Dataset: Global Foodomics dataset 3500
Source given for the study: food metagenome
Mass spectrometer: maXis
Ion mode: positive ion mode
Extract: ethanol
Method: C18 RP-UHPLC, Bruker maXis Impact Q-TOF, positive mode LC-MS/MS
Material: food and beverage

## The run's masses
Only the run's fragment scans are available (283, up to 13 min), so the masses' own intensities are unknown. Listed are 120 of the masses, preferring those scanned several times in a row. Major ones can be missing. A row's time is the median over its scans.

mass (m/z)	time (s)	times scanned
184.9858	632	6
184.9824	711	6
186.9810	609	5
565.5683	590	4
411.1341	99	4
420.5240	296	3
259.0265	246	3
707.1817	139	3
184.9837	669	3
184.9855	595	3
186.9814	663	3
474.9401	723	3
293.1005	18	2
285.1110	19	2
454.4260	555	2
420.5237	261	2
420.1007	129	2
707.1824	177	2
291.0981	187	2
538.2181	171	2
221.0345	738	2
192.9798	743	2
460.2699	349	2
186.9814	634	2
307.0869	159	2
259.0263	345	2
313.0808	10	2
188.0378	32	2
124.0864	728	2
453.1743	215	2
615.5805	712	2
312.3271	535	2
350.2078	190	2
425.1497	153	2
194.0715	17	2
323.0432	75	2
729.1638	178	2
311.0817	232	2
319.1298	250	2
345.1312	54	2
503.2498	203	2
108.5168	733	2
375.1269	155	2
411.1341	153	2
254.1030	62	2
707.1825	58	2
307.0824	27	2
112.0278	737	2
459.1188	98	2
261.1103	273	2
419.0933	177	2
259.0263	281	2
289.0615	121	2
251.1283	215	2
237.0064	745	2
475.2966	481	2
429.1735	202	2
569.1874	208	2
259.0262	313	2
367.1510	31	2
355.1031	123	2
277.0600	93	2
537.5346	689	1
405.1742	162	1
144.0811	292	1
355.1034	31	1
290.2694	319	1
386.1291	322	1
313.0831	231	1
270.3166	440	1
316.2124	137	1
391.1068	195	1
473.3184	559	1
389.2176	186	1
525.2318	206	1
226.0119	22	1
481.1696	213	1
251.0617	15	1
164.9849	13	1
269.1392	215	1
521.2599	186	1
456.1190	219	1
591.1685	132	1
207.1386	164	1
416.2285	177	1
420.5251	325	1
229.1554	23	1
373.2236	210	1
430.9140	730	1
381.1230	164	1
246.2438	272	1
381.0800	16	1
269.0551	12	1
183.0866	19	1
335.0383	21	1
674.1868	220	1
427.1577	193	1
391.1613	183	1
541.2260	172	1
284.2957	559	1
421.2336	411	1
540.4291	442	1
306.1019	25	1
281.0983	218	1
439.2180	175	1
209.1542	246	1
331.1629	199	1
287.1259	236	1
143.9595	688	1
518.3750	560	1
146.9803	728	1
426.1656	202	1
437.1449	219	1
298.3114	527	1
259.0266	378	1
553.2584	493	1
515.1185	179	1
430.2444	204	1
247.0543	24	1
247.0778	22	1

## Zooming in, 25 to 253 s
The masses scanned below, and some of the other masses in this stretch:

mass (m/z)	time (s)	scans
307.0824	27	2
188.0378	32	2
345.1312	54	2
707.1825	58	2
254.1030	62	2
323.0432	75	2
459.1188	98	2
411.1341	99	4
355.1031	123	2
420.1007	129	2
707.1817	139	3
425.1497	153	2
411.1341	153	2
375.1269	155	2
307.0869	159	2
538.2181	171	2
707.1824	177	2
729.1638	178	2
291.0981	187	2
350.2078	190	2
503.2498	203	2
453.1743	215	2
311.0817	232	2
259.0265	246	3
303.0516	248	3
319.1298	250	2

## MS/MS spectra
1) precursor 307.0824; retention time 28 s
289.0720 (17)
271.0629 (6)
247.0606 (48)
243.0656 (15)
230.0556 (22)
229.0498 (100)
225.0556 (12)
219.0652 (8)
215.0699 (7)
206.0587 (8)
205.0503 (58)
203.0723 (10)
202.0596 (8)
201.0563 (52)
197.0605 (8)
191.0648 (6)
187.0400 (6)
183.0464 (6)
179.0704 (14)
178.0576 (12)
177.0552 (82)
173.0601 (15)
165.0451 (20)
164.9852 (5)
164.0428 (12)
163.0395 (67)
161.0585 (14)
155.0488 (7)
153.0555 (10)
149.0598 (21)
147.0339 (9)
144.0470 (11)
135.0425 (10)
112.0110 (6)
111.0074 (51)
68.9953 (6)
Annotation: Ion C15H15O7+, likely [M+H]+ of C15H14O7; structure open.
Peak formulas, by exact mass:
- 247.0606 C13H11O5+
- 243.0656 C14H11O4+
- 229.0498 C13H9O4+
- 225.0556 C14H9O3+
- 219.0652 C12H11O4+
- 215.0699 C13H11O3+
- 205.0503 C11H9O4+
- 197.0605 C13H9O2+
- 179.0704 C10H11O3+
- 177.0552 C10H9O3+
- 173.0601 C11H9O2+
- 163.0395 C9H7O3+
- 161.0585 C10H9O2+
- 155.0488 C11H7O+
- 149.0598 C9H9O2+
- 111.0074 C5H3O3+

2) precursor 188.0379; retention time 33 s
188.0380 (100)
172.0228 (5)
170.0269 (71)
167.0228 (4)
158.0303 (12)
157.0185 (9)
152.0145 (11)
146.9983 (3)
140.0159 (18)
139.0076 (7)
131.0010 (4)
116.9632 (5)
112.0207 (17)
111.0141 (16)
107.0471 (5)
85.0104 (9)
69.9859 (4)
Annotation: Ion C7H10NO3S+, likely [M+H]+ of C7H9NO3S; structure open.
Possible structures for C7H9NO3S [M+H]+ (probability):
- 0.18 5-(2-hydroxyethyl)-4-methyl-1,3-thiazole-2-carboxylic acid, Cc1nc(C(=O)O)sc1CCO
- 0.03 Nc1sc(CCO)cc1C(=O)O (in silico)
- 0.79 something else
Peak formulas, by exact mass:
- 188.0380 C7H10NO3S+ precursor
- 170.0269 C7H8NO2S+
- 157.0185 C6H7NO2S+•
- 140.0159 C6H6NOS+
- 116.9632 C3HO3S+
- 112.0207 C5H6NS+
- 111.0141 C5H5NS+•
- 85.0104 C4H5S+

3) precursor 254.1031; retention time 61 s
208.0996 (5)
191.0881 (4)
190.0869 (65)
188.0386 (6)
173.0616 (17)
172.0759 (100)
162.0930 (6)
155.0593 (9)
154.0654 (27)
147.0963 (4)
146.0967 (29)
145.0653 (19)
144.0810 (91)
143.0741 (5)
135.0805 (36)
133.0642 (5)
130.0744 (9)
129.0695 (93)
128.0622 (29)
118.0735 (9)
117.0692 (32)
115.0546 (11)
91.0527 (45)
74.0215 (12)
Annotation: Ion C12H16NO5+, likely [M+H]+ of C12H15NO5; structure open.
Peak formulas, by exact mass:
- 190.0869 C11H12NO2+
- 172.0759 C11H10NO+
- 154.0654 C11H8N+
- 146.0967 C10H12N+
- 145.0653 C10H9O+
- 144.0810 C10H10N+
- 135.0805 C9H11O+
- 133.0642 C9H9O+
- 129.0695 C10H9+
- 128.0622 C10H8+•
- 117.0692 C9H9+
- 115.0546 C9H7+

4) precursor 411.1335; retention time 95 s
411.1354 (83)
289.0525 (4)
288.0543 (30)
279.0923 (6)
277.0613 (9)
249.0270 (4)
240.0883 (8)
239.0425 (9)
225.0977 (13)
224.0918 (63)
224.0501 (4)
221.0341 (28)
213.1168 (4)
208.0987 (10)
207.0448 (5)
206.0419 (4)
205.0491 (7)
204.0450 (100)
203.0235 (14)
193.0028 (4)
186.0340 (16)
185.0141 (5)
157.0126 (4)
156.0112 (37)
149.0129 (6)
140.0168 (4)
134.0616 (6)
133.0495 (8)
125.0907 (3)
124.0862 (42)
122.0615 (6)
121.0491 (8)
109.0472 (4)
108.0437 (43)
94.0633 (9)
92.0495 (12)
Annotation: Ion C17H23N4O6S+, likely [M+H]+ of C17H22N4O6S; structure open.
Possible structures for C17H22N4O6S [M+H]+ (probability):
- 0.16 Cc1cc(C)nc(NS(=O)(=O)c2ccc(NC3OCC(O)C(O)C3O)cc2)n1 (in silico)
- 0.04 Cc1cc(C)nc(NS(=O)(=O)c2ccc(NC3OC(CO)C(O)C3O)cc2)n1 (in silico)
- 0.80 something else
Peak formulas, by exact mass:
- 411.1354 C17H23N4O6S+ precursor
- 288.0543 C11H14NO6S+
- 224.0918 C11H14NO4+
- 213.1168 C9H17N4S+
- 156.0112 C6H6NO2S+
- 133.0495 C5H9O4+
- 124.0862 C6H10N3+
- 121.0491 C4H9O4+
- 108.0437 C6H6NO+
- 92.0495 C6H6N+

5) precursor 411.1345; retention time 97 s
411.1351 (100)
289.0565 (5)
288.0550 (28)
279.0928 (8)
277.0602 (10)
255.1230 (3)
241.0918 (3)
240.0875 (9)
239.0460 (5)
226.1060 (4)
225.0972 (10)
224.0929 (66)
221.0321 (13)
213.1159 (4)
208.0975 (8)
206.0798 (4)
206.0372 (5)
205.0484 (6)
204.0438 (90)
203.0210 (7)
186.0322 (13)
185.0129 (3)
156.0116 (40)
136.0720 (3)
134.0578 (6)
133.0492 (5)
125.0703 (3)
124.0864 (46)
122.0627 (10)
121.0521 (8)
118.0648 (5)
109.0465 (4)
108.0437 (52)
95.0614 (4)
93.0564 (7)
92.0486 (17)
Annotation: Ion C17H23N4O6S+, likely [M+H]+ of C17H22N4O6S; structure open.
Possible structures for C17H22N4O6S [M+H]+ (probability):
- 0.16 Cc1cc(C)nc(NS(=O)(=O)c2ccc(NC3OCC(O)C(O)C3O)cc2)n1 (in silico)
- 0.04 Cc1cc(C)nc(NS(=O)(=O)c2ccc(NC3OC(CO)C(O)C3O)cc2)n1 (in silico)
- 0.80 something else
Peak formulas, by exact mass:
- 411.1351 C17H23N4O6S+ precursor
- 288.0550 C14H12N2O3S+•
- 240.0875 C11H14NO5+
- 226.1060 C11H16NO4+
- 221.0321 C10H7NO5+•
- 213.1159 C9H17N4S+
- 208.0975 C11H14NO3+
- 206.0372 C9H8N3OS+
- 186.0322 C6H8N3O2S+
- 156.0116 C6H6NO2S+
- 133.0492 C5H9O4+
- 124.0864 C6H10N3+
- 122.0627 C4H12NOS+
- 118.0648 C8H8N+
- 108.0437 C6H6NO+
- 92.0486 C6H6N+

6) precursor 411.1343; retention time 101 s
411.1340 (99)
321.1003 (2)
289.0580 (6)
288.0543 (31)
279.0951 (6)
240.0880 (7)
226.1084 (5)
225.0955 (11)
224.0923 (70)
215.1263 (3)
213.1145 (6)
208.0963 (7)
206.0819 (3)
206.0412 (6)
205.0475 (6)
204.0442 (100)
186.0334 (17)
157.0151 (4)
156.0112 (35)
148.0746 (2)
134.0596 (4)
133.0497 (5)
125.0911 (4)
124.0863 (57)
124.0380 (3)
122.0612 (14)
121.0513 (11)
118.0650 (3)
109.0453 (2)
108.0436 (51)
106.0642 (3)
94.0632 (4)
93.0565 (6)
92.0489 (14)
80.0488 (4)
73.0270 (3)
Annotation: Ion C17H23N4O6S+, likely [M+H]+ of C17H22N4O6S; structure open.
Possible structures for C17H22N4O6S [M+H]+ (probability):
- 0.16 Cc1cc(C)nc(NS(=O)(=O)c2ccc(NC3OCC(O)C(O)C3O)cc2)n1 (in silico)
- 0.04 Cc1cc(C)nc(NS(=O)(=O)c2ccc(NC3OC(CO)C(O)C3O)cc2)n1 (in silico)
- 0.80 something else
Peak formulas, by exact mass:
- 411.1340 C17H23N4O6S+ precursor
- 288.0543 C11H14NO6S+
- 224.0923 C11H14NO4+
- 208.0963 C11H14NO3+
- 206.0412 C5H8N3O6+
- 156.0112 C6H6NO2S+
- 124.0863 C6H10N3+
- 121.0513 C5H5N4+
- 108.0436 C6H6NO+
- 92.0489 C6H6N+

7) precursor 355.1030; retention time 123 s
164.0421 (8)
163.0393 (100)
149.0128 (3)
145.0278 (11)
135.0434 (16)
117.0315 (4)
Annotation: Neutral formula C16H18O9 ([M+H]+); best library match Chlorogenic Acid, SMILES O(C(=O)C=Cc1ccc(O)c(O)c1)C1CC(O)(C(=O)O)CC(O)C1O. The spectrum does not separate it from Cryptochlorogenic acid (O=C(C=Cc1ccc(O)c(O)c1)OC1C(O)CC(O)(C(=O)O)CC1O). Belongs to Organic oxygen compounds > Organooxygen compounds.
Peak formulas, by exact mass:
- 163.0393 C9H7O3+
- 145.0278 C9H5O2+
- 135.0434 C8H7O2+

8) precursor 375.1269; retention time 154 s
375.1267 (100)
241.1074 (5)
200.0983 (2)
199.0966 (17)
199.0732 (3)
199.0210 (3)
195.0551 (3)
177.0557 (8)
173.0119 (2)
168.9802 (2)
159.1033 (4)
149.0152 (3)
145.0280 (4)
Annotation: Ion C14H24NaO10+, likely [M+Na]+ of C14H24O10; structure open.
Peak formulas, by exact mass:
- 375.1267 C14H24NaO10+ precursor
- 241.1074 C12H17O5+
- 199.0966 C10H15O4+
- 199.0210 C6H8NaO6+
- 145.0280 C9H5O2+

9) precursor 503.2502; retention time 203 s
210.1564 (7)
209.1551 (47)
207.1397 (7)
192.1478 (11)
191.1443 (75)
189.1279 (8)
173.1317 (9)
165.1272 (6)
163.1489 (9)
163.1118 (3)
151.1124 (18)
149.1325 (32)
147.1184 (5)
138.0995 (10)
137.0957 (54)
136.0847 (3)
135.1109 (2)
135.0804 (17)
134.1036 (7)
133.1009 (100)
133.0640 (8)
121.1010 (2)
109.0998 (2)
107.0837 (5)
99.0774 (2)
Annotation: Composition C24H39O11+; not identified further. Class: Fatty Acyls.
Peak formulas, by exact mass:
- 189.1279 C13H17O+
- 173.1317 C13H17+
- 165.1272 C11H17O+
- 151.1124 C10H15O+
- 149.1325 C11H17+
- 137.0957 C9H13O+
- 135.0804 C9H11O+
- 133.1009 C10H13+
- 133.0640 C9H9O+

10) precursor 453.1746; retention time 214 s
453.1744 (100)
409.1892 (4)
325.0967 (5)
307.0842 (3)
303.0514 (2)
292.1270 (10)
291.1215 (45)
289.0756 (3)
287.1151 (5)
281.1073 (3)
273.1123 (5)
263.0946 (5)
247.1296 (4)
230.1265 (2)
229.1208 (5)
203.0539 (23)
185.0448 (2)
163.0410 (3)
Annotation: Ion C20H30NaO10+, likely [M+Na]+ of C20H30O10; structure open.
Peak formulas, by exact mass:
- 453.1744 C20H30NaO10+ precursor
- 247.1296 C13H20NaO3+
- 203.0539 C8H11O6+
- 185.0448 C8H9O5+

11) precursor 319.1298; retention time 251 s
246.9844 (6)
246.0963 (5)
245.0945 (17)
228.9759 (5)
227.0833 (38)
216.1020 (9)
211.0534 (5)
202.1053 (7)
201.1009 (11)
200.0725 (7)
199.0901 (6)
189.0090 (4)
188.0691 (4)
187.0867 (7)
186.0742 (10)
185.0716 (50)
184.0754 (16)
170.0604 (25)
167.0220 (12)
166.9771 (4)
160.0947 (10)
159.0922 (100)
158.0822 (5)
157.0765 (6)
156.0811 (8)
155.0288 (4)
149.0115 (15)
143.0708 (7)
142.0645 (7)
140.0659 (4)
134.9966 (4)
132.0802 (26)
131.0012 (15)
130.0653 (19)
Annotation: Ion C16H19N2O5+, likely [M+H]+ of C16H18N2O5; structure open. Class: Carboxylic acids and derivatives.
Possible structures for C16H18N2O5 [M+H]+ (probability):
- 0.19 CCOC(=O)C(Cc1c[nH]c2ccccc12)NC(=O)CC(=O)O (in silico)
- 0.81 something else
Peak formulas, by exact mass:
- 216.1020 C13H14NO2+
- 201.1009 C12H13N2O+
- 187.0867 C11H11N2O+
- 185.0716 C11H9N2O+
- 184.0754 C12H10NO+
- 170.0604 C11H8NO+
- 167.0220 C7H5NO4+•
- 159.0922 C10H11N2+
- 157.0765 C10H9N2+
- 156.0811 C11H10N+
- 143.0708 C7H11O3+
- 142.0645 C10H8N+
- 132.0802 C9H10N+
- 130.0653 C9H8N+

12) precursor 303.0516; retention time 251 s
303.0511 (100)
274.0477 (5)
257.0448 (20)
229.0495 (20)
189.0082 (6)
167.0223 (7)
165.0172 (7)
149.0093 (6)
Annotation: Composition C15H11O7+; not identified further.
Peak formulas, by exact mass:
- 303.0511 C15H11O7+ precursor
- 274.0477 C14H10O6+•
- 257.0448 C14H9O5+
- 229.0495 C13H9O4+
- 165.0172 C8H5O4+

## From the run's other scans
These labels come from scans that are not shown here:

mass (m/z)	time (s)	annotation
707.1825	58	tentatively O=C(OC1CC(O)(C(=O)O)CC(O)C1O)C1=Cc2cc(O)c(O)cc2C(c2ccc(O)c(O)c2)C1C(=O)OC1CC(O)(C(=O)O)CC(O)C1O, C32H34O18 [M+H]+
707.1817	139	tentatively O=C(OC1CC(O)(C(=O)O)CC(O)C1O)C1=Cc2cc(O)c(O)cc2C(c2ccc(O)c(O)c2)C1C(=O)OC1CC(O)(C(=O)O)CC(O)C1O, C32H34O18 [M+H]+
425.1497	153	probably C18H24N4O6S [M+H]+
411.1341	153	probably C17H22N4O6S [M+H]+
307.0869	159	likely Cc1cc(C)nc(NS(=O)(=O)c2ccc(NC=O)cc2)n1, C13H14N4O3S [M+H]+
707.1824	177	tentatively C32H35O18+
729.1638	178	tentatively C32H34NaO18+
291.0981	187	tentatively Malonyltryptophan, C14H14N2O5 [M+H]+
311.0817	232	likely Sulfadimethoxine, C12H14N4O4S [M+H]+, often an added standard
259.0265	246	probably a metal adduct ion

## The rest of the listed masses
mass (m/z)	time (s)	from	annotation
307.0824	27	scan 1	probably C15H14O7 [M+H]+
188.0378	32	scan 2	probably C7H9NO3S [M+H]+
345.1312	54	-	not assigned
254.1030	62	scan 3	probably C12H15NO5 [M+H]+
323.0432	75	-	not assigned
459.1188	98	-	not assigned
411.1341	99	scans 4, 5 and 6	probably C17H22N4O6S [M+H]+
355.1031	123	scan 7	putatively Chlorogenic Acid or an isomer, C16H18O9 [M+H]+
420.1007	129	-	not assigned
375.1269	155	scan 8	probably C14H24O10 [M+Na]+
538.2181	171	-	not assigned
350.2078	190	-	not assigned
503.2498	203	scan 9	C24H39O11+
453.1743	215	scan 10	probably C20H30O10 [M+Na]+
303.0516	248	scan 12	C15H11O7+
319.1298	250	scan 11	probably C16H18N2O5 [M+H]+